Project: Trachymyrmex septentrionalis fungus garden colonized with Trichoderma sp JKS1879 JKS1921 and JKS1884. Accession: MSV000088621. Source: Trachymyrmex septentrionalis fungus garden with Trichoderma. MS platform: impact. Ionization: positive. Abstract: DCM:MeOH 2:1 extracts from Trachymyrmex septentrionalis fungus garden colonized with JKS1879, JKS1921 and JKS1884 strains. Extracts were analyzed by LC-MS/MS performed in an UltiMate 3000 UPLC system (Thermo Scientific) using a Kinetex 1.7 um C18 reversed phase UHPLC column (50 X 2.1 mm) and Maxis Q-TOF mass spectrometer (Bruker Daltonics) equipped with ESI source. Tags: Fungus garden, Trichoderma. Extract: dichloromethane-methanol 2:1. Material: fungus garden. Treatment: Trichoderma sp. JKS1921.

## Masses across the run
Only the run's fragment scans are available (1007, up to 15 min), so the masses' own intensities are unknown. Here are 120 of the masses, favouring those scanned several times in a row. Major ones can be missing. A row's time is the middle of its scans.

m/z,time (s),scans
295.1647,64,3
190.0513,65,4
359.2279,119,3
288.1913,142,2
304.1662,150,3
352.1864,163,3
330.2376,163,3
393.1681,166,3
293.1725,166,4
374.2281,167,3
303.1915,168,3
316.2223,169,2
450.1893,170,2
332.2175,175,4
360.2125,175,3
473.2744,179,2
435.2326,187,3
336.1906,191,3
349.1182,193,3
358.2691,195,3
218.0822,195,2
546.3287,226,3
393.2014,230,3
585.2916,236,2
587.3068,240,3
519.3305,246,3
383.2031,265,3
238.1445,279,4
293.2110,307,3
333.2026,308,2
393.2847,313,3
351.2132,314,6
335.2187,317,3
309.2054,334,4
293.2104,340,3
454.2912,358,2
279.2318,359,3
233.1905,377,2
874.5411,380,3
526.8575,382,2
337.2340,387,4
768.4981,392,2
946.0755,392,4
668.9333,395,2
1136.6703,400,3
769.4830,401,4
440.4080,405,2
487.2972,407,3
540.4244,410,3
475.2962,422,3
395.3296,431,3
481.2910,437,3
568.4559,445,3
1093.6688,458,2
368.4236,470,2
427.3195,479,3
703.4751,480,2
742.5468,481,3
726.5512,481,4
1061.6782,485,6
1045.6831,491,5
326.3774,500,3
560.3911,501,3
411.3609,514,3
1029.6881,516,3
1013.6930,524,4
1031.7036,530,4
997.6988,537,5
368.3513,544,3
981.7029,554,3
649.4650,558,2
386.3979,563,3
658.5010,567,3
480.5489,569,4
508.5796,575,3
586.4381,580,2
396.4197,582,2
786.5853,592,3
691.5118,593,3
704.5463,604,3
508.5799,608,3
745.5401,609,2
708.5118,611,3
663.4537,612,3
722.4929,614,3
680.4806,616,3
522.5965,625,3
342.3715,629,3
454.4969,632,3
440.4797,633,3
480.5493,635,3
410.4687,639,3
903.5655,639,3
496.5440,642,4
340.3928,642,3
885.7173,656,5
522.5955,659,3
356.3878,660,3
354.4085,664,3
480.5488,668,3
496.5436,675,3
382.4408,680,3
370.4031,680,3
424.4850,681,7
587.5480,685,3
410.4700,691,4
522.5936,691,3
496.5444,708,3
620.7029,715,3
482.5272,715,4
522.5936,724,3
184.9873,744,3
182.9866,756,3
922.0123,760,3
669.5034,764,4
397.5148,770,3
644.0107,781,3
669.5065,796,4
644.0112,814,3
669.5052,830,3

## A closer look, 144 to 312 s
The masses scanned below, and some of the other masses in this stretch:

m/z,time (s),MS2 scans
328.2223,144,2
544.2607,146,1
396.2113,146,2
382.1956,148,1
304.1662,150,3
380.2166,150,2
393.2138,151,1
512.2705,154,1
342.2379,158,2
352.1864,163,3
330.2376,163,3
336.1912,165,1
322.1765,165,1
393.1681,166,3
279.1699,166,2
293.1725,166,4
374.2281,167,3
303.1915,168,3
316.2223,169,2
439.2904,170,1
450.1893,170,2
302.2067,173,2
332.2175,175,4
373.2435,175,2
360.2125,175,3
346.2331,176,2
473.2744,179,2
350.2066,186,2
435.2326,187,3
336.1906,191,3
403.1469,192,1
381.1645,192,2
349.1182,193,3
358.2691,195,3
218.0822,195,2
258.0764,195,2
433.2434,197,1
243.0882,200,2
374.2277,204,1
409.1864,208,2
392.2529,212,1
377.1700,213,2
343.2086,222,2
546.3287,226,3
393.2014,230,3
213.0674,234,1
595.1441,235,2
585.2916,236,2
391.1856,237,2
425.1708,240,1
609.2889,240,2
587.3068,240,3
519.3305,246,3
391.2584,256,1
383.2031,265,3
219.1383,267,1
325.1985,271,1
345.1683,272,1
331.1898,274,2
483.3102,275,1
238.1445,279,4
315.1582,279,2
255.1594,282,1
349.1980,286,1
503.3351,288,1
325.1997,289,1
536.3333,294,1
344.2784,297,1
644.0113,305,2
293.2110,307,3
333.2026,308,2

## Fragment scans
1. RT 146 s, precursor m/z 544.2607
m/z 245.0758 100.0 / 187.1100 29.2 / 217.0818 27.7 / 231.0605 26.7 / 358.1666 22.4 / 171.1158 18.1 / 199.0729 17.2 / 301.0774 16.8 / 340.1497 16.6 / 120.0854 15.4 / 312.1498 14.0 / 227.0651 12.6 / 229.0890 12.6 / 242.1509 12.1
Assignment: Ion formula probably C23H38N5O10+.
Peak assignments: m/z 187.1100 C8H15N2O3+; m/z 199.0729 C8H11N2O4+; m/z 229.0890 C17H11N+•; m/z 242.1509 C11H20N3O3+; m/z 358.1666 C20H24NO5+

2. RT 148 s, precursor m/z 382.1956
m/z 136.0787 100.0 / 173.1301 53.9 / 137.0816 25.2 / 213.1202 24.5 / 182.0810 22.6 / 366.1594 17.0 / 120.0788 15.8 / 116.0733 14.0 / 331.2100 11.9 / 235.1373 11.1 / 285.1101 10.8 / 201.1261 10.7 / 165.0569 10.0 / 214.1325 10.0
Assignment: Ion formula probably C18H28N3O6+.

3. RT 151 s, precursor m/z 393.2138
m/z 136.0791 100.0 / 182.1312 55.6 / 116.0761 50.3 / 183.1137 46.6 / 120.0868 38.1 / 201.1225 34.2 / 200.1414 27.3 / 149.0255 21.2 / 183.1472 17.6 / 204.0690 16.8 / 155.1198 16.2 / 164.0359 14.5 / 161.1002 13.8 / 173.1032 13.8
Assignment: Ion formula probably C19H29N4O5+. A better scan would help confirm this.

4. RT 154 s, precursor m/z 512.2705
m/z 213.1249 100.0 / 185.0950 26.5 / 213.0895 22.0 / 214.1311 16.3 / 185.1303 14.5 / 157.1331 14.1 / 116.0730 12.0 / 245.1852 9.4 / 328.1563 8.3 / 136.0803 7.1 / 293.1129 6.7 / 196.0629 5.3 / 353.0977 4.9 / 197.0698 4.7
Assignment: Ion formula probably C23H38N5O8+.
Candidates for C23H37N5O8 [M+H]+, with the chance of each: CCC(C)C(NC(=O)C(C)N)C(=O)NC(CC(=O)O)C(=O)N1CCCC1C(=O)N1CCCC1C(=O)O (in silico), p=0.11; none of these, p=0.89
Peak assignments: m/z 185.0950 C11H11N3+•; m/z 185.1303 C9H17N2O2+; m/z 213.0895 C9H13N2O4+; m/z 213.1249 C10H17N2O3+; m/z 353.0977 C15H17N2O8+

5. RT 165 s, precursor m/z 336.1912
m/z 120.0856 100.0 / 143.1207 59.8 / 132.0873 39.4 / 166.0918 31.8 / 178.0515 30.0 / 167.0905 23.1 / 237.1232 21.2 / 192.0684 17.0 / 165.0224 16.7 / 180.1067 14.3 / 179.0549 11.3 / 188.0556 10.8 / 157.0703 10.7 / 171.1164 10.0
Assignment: Likely formula C17H25N3O4 ([M+H]+, ion C17H26N3O4+). Much of the strong signal is not assigned to this ion.

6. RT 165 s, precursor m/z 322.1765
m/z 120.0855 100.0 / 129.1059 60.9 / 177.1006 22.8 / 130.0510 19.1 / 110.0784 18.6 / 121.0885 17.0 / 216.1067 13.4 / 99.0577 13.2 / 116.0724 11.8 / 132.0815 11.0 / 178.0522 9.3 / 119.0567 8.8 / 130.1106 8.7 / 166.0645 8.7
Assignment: Likely formula C16H23N3O4 ([M+H]+, ion C16H24N3O4+). Much of the strong signal is not assigned to this ion.

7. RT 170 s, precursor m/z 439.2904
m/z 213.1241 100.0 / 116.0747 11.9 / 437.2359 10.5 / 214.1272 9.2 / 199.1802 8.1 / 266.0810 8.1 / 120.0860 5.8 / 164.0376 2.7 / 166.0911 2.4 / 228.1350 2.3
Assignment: [M+H]+ of C22H38N4O5; a weak lead is CCC(C)C(N)C(=O)NC(CC(C)C)C(=O)N1CCCC1C(=O)N1CCCC1C(=O)O or something close to it.
Candidates for C22H38N4O5 [M+H]+, with the chance of each: CCC(C)C(N)C(=O)NC(CC(C)C)C(=O)N1CCCC1C(=O)N1CCCC1C(=O)O, p=0.15; CCC(C)C(NC(=O)C(N)CC(C)C)C(=O)N1CCCC1C(=O)N1CCCC1C(=O)O (in silico), p=0.06; CC(C)CC(N)C(=O)NC(CC(C)C)C(=O)N1CCCC1C(=O)N1CCCC1C(=O)O (in silico), p=0.05; CCC(C)C(N)C(=O)NC(C(=O)N1CCCC1C(=O)N1CCCC1C(=O)O)C(C)CC (in silico), p=0.04; none of these, p=0.70
Peak assignments: m/z 199.1802 C11H23N2O+; m/z 213.1241 C10H17N2O3+

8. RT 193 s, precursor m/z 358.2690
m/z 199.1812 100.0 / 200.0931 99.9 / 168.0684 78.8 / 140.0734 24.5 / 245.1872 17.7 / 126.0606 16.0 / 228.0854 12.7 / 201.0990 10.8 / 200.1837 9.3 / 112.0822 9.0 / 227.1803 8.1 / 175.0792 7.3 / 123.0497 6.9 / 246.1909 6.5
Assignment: Ion formula probably C18H36N3O4+. A better scan would help confirm this.
Candidates for C18H35N3O4 [M+H]+, with the chance of each: Leu-leu-leu, CC(C)CC(N)C(=O)NC(CC(C)C)C(=O)NC(CC(C)C)C(=O)O, p=0.24; Ile-Ile-Ile, CCC(C)C(N)C(=O)NC(C(=O)NC(C(=O)O)C(C)CC)C(C)CC, p=0.08; Leu-Leu-Ile, CCC(C)C(NC(=O)C(CC(C)C)NC(=O)C(N)CC(C)C)C(=O)O, p=0.04; Leu-Ile-Ile, CCC(C)C(NC(=O)C(NC(=O)C(N)CC(C)C)C(C)CC)C(=O)O, p=0.03; Ile-Leu-Leu, CCC(C)C(N)C(=O)NC(CC(C)C)C(=O)NC(CC(C)C)C(=O)O, p=0.03; none of these, p=0.58
Peak assignments: m/z 199.1812 C11H23N2O+; m/z 200.0931 C9H14NO4+; m/z 227.1803 C17H23+; m/z 245.1872 C12H25N2O3+

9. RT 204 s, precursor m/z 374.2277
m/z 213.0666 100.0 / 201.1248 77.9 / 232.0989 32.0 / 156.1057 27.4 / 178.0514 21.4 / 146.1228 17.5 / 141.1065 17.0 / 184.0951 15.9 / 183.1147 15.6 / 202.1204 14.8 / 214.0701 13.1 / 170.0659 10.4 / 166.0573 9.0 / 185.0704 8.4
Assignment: Ion formula probably C17H32N3O6+. Much of the strong signal is not assigned to this ion.

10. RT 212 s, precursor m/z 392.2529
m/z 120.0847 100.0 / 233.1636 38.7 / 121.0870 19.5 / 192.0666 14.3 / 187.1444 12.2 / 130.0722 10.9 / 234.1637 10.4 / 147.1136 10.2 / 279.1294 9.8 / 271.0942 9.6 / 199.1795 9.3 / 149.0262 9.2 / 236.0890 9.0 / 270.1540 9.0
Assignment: Likely formula C21H33N3O4 ([M+H]+, ion C21H34N3O4+).

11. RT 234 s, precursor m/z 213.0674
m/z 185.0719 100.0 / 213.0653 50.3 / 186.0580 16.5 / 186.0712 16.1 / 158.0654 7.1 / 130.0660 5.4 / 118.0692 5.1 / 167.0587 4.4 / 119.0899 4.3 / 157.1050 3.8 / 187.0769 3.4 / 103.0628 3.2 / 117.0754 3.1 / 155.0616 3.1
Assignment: Likely 2-Amino-3H-phenoxazin-3-one, Nc1cc2nc3ccccc3oc-2cc1=O (C12H8N2O2, [M+H]+). A better scan would help confirm this.
Candidates for C12H8N2O2 [M+H]+, with the chance of each: 2-Amino-3H-phenoxazin-3-one, Nc1cc2nc3ccccc3oc-2cc1=O, p=0.75; none of these, p=0.25
Peak assignments: m/z 130.0660 C9H8N+ (loss of C3HNO2); m/z 185.0719 C11H9N2O+ (loss of CO); m/z 213.0653 C12H9N2O2+ (precursor)

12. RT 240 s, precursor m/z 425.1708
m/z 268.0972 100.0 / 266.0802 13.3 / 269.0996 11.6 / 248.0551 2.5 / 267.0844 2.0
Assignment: Ion formula probably C23H25N2O6+.
Peak assignments: m/z 266.0802 C13H14O6+•; m/z 268.0972 C16H14NO3+

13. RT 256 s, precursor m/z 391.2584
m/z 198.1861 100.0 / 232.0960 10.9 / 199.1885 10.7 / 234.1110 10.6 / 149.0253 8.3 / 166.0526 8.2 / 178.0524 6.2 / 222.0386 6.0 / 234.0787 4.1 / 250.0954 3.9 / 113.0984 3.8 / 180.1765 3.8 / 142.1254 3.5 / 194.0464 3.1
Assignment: Ion formula probably C22H35N2O4+.
Candidates for C22H34N2O4 [M+H]+, with the chance of each: Holrhizin H, CCCCCCCC(=O)NC(C(=O)NC(Cc1ccccc1)C(=O)O)C(C)C, p=0.29; none of these, p=0.71
Peak assignments: m/z 149.0253 C8H5O3+; m/z 198.1861 C12H24NO+; m/z 234.0787 C12H12NO4+

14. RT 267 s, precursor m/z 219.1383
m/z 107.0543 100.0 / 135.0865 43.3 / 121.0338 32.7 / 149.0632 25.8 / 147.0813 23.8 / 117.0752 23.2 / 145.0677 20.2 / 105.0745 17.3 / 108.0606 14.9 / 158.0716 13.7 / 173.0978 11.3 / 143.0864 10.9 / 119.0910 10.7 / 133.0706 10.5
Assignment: Ion formula probably C14H19O2+. Much of the strong signal is not assigned to this ion.

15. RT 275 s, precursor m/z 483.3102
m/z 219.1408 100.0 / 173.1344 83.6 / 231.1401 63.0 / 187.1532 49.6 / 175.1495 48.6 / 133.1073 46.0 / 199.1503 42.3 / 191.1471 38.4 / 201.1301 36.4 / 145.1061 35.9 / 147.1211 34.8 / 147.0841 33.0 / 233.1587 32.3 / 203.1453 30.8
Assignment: Ion formula C30H43O5+; adduct and structure open.

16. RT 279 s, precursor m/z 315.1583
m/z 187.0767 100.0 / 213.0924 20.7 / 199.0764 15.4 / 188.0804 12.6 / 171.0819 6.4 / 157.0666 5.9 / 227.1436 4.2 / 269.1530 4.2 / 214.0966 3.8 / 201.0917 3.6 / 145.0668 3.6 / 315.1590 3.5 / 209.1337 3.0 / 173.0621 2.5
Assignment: Tentatively CC(=O)c1ccc2c(c1)C(=O)CC1C(C)(C(=O)O)CCCC21C (C19H22O4, [M+H]+).
Candidates for C19H22O4 [M+H]+, with the chance of each: CC(=O)c1ccc2c(c1)C(=O)CC1C(C)(C(=O)O)CCCC21C, p=0.60; none of these, p=0.40
Peak assignments: m/z 157.0666 C11H9O+; m/z 171.0819 C12H11O+; m/z 187.0767 C12H11O2+; m/z 199.0764 C13H11O2+; m/z 213.0924 C14H13O2+; m/z 227.1436 C16H19O+ (loss of C3H4O3); m/z 269.1530 C18H21O2+ (loss of CH2O2); m/z 315.1590 C19H23O4+ (precursor)

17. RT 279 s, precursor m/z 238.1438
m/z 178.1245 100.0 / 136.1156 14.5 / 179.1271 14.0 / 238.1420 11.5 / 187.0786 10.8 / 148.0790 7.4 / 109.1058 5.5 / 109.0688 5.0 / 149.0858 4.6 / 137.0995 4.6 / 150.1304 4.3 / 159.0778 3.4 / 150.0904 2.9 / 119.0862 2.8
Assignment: Likely formula C13H19NO3 ([M+H]+, ion C13H20NO3+). A better scan would help confirm this.
Peak assignments: m/z 178.1245 C11H16NO+ (loss of C2H4O2)

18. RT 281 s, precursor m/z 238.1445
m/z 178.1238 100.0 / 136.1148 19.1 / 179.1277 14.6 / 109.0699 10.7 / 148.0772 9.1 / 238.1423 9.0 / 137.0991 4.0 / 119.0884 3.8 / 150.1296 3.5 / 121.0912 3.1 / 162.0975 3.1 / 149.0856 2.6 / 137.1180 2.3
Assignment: Likely formula C13H19NO3 ([M+H]+, ion C13H20NO3+). A better scan would help confirm this.
Peak assignments: m/z 148.0772 C9H10NO+ (loss of C4H10O2); m/z 178.1238 C11H16NO+ (loss of C2H4O2); m/z 238.1423 C13H20NO3+ (precursor)

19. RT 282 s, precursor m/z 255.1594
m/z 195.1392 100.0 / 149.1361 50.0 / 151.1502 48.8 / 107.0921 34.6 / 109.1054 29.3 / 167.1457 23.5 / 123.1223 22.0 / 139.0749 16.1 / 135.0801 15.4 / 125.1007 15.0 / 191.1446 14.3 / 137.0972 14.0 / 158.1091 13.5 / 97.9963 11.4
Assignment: Ion formula probably C14H23O4+.
Peak assignments: m/z 135.0801 C9H11O+; m/z 137.0972 C9H13O+; m/z 139.0749 C8H11O2+; m/z 151.1502 C11H19+; m/z 158.1091 C12H14+•; m/z 191.1446 C13H19O+ (loss of CH2O2 + H2O); m/z 195.1392 C12H19O2+ (loss of C2H4O2)

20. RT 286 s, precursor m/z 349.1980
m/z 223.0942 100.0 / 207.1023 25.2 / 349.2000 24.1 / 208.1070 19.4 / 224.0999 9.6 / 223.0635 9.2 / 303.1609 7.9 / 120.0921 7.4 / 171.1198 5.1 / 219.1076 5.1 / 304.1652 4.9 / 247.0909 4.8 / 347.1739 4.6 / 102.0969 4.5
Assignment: Formula candidates: C15H29N2O7+ 0.09. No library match.

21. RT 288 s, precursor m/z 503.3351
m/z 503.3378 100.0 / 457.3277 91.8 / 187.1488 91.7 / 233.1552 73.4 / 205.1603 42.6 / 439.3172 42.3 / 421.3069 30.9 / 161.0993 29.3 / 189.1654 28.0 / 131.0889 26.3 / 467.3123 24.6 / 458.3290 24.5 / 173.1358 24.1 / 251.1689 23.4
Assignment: Ion formula C30H47O6+; adduct and structure open. A better scan would help confirm this.

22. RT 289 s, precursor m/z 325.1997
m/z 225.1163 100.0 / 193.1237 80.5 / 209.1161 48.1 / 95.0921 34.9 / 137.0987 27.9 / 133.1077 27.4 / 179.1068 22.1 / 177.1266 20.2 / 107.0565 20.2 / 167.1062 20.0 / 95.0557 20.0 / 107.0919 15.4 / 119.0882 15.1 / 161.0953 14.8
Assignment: Ion formula probably C18H29O5+. A better scan would help confirm this. Much of the strong signal is not assigned to this ion.

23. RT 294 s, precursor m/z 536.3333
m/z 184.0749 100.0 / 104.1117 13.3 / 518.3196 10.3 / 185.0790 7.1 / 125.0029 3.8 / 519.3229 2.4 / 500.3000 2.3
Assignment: Likely the lipid PC 18:1 (C26H50NO8P, [M+H]+). A better scan would help confirm this.
Peak assignments: m/z 184.0749 C5H15NO4P+

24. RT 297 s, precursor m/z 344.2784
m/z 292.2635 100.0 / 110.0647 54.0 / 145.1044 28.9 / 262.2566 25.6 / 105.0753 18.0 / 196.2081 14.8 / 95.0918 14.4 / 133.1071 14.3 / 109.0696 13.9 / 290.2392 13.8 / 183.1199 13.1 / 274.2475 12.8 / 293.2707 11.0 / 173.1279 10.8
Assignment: Ion formula probably C19H38NO4+. Much of the strong signal is not assigned to this ion.

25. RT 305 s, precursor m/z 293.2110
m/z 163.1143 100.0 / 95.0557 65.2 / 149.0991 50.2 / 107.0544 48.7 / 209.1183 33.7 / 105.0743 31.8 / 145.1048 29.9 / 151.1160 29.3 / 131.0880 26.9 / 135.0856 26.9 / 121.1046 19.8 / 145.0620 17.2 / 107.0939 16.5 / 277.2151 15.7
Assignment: Ion formula C18H29O3+; adduct and structure open. A better scan would help confirm this. Much of the strong signal is not assigned to this ion.

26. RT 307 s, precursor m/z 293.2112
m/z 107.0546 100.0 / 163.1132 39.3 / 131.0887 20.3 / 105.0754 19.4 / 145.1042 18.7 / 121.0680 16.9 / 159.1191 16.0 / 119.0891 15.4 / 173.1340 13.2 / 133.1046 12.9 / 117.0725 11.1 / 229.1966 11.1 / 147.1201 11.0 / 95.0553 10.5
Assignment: Ion formula C18H29O3+; adduct and structure open. A better scan would help confirm this. Much of the strong signal is not assigned to this ion.

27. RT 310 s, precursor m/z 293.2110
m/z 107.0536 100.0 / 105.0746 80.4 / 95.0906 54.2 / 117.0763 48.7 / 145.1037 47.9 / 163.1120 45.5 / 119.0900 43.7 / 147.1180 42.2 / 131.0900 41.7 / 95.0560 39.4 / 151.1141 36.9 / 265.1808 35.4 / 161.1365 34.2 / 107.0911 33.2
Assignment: Ion formula C18H29O3+; adduct and structure open. Much of the strong signal is not assigned to this ion.

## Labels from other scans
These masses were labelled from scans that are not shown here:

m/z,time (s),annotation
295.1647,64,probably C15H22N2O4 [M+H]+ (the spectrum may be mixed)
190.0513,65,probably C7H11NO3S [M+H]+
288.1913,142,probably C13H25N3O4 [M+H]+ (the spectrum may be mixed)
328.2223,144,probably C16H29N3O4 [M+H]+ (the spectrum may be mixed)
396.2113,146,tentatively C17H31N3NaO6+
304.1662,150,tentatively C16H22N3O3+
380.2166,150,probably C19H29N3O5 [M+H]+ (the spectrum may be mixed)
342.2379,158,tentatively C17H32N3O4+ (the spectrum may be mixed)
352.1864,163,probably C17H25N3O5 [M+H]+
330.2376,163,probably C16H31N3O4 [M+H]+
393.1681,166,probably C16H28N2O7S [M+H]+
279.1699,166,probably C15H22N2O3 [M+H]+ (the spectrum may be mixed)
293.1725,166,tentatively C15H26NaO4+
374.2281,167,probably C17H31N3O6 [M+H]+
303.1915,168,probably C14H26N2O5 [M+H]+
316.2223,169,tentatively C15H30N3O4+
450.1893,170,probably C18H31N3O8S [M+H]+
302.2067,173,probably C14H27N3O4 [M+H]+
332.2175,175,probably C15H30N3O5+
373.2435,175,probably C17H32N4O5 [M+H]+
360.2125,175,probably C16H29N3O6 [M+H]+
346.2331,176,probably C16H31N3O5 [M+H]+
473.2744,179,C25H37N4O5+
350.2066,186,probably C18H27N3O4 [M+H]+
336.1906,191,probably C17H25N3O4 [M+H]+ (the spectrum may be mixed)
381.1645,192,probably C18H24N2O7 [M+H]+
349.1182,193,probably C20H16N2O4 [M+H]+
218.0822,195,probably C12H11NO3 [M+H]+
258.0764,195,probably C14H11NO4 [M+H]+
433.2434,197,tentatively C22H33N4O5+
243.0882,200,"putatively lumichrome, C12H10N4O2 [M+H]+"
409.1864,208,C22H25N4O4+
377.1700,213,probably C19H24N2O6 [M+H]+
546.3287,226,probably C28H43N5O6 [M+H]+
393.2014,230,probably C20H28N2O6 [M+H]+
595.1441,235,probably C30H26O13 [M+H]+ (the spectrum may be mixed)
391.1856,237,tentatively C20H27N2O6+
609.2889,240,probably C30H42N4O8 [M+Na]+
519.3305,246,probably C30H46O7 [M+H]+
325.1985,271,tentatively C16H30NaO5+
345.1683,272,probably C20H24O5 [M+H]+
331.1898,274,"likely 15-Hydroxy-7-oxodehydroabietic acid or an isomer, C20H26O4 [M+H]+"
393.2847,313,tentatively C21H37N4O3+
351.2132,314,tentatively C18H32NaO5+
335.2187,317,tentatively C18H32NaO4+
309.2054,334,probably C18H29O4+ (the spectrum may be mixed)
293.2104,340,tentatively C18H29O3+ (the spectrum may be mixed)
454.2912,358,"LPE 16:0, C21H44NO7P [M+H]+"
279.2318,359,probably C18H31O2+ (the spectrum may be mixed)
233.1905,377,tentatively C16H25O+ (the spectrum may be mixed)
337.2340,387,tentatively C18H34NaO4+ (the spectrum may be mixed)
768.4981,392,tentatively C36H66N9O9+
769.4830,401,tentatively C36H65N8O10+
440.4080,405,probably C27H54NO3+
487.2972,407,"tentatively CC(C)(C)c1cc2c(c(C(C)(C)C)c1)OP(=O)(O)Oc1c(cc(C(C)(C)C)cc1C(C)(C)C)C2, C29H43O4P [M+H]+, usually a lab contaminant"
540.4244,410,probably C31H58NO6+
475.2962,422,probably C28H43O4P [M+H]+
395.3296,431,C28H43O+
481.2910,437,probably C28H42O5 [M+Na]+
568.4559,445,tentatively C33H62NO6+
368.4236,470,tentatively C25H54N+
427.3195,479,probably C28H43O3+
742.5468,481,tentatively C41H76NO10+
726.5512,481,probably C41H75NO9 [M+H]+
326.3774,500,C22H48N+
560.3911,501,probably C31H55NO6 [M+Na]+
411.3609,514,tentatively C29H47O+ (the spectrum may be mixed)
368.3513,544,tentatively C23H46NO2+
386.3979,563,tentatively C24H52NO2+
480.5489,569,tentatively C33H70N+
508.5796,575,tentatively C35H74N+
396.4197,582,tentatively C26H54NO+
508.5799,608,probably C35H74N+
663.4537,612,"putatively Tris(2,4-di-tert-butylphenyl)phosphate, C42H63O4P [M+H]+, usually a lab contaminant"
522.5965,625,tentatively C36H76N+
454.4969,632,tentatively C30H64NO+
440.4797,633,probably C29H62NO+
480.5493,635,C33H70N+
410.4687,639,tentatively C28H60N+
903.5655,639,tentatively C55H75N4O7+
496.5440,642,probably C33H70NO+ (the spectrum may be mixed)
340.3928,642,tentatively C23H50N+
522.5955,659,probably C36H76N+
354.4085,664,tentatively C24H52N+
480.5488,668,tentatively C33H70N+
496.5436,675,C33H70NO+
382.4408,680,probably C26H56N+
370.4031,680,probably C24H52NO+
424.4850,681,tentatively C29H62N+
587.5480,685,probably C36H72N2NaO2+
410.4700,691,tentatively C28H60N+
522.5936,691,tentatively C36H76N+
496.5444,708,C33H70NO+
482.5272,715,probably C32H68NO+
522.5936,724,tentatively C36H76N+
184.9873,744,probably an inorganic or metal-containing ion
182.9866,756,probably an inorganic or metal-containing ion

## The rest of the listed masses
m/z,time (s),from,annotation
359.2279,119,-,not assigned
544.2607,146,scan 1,tentatively C23H38N5O10+
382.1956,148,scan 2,tentatively C18H28N3O6+
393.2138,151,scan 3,tentatively C19H29N4O5+
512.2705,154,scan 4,tentatively C23H38N5O8+
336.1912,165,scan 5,probably C17H25N3O4 [M+H]+ (the spectrum may be mixed)
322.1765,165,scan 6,probably C16H23N3O4 [M+H]+ (the spectrum may be mixed)
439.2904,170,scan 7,"tentatively CCC(C)C(N)C(=O)NC(CC(C)C)C(=O)N1CCCC1C(=O)N1CCCC1C(=O)O or an isomer, C22H38N4O5 [M+H]+"
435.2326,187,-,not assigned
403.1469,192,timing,probably [M+Na]+ of the molecule that gives 381.1645 (C18H24N2O7)
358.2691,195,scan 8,tentatively C18H36N3O4+
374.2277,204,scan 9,tentatively C17H32N3O6+ (the spectrum may be mixed)
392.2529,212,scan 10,probably C21H33N3O4 [M+H]+
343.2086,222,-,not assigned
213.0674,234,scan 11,"likely 2-Amino-3H-phenoxazin-3-one, C12H8N2O2 [M+H]+"
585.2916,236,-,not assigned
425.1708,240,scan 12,tentatively C23H25N2O6+
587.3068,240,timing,probably [M+H]+ of the molecule that gives 609.2889 (C30H42N4O8)
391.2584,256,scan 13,tentatively C22H35N2O4+
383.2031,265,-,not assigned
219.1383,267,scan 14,tentatively C14H19O2+ (the spectrum may be mixed)
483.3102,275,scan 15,probably C30H43O5+
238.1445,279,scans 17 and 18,probably C13H19NO3 [M+H]+
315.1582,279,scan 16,"tentatively CC(=O)c1ccc2c(c1)C(=O)CC1C(C)(C(=O)O)CCCC21C, C19H22O4 [M+H]+"
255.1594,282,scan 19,tentatively C14H23O4+
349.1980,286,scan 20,not assigned
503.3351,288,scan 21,probably C30H47O6+
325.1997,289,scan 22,tentatively C18H29O5+ (the spectrum may be mixed)
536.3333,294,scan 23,"likely PC 18:1, C26H50NO8P [M+H]+"
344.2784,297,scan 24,tentatively C19H38NO4+ (the spectrum may be mixed)
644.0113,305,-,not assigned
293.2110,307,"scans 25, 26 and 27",probably C18H29O3+ (the spectrum may be mixed)
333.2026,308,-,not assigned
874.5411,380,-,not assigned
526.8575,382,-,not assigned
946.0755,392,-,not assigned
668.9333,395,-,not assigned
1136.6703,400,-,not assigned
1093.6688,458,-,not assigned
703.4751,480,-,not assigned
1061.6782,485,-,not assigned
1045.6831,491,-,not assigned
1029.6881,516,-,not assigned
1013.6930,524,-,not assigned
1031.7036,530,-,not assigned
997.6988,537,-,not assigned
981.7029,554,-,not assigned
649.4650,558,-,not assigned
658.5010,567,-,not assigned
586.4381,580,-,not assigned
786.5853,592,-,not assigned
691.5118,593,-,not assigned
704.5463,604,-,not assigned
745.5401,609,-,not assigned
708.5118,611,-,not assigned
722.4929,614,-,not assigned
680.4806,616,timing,"probably [M+NH4]+ of the molecule that gives 663.4537 (putatively Tris(2,4-di-tert-butylphenyl)phosphate), usually a lab contaminant"
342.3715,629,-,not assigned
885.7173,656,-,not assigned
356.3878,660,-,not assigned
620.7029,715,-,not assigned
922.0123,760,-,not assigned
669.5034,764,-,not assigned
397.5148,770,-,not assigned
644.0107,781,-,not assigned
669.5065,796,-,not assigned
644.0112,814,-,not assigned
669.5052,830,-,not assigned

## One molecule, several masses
- At 192 s, 2 masses probably come from one molecule, C18H24N2O7: 381.1645 [M+H]+ and 403.1469 [M+Na]+.
- At 240 s, 2 masses probably come from one molecule, C30H42N4O8: 609.2889 [M+Na]+ and 587.3068 [M+H]+.
- At 612 s, 2 masses probably come from one molecule, putatively Tris(2,4-di-tert-butylphenyl)phosphate (C42H63O4P), usually a lab contaminant: 663.4537 [M+H]+ and 680.4806 [M+NH4]+.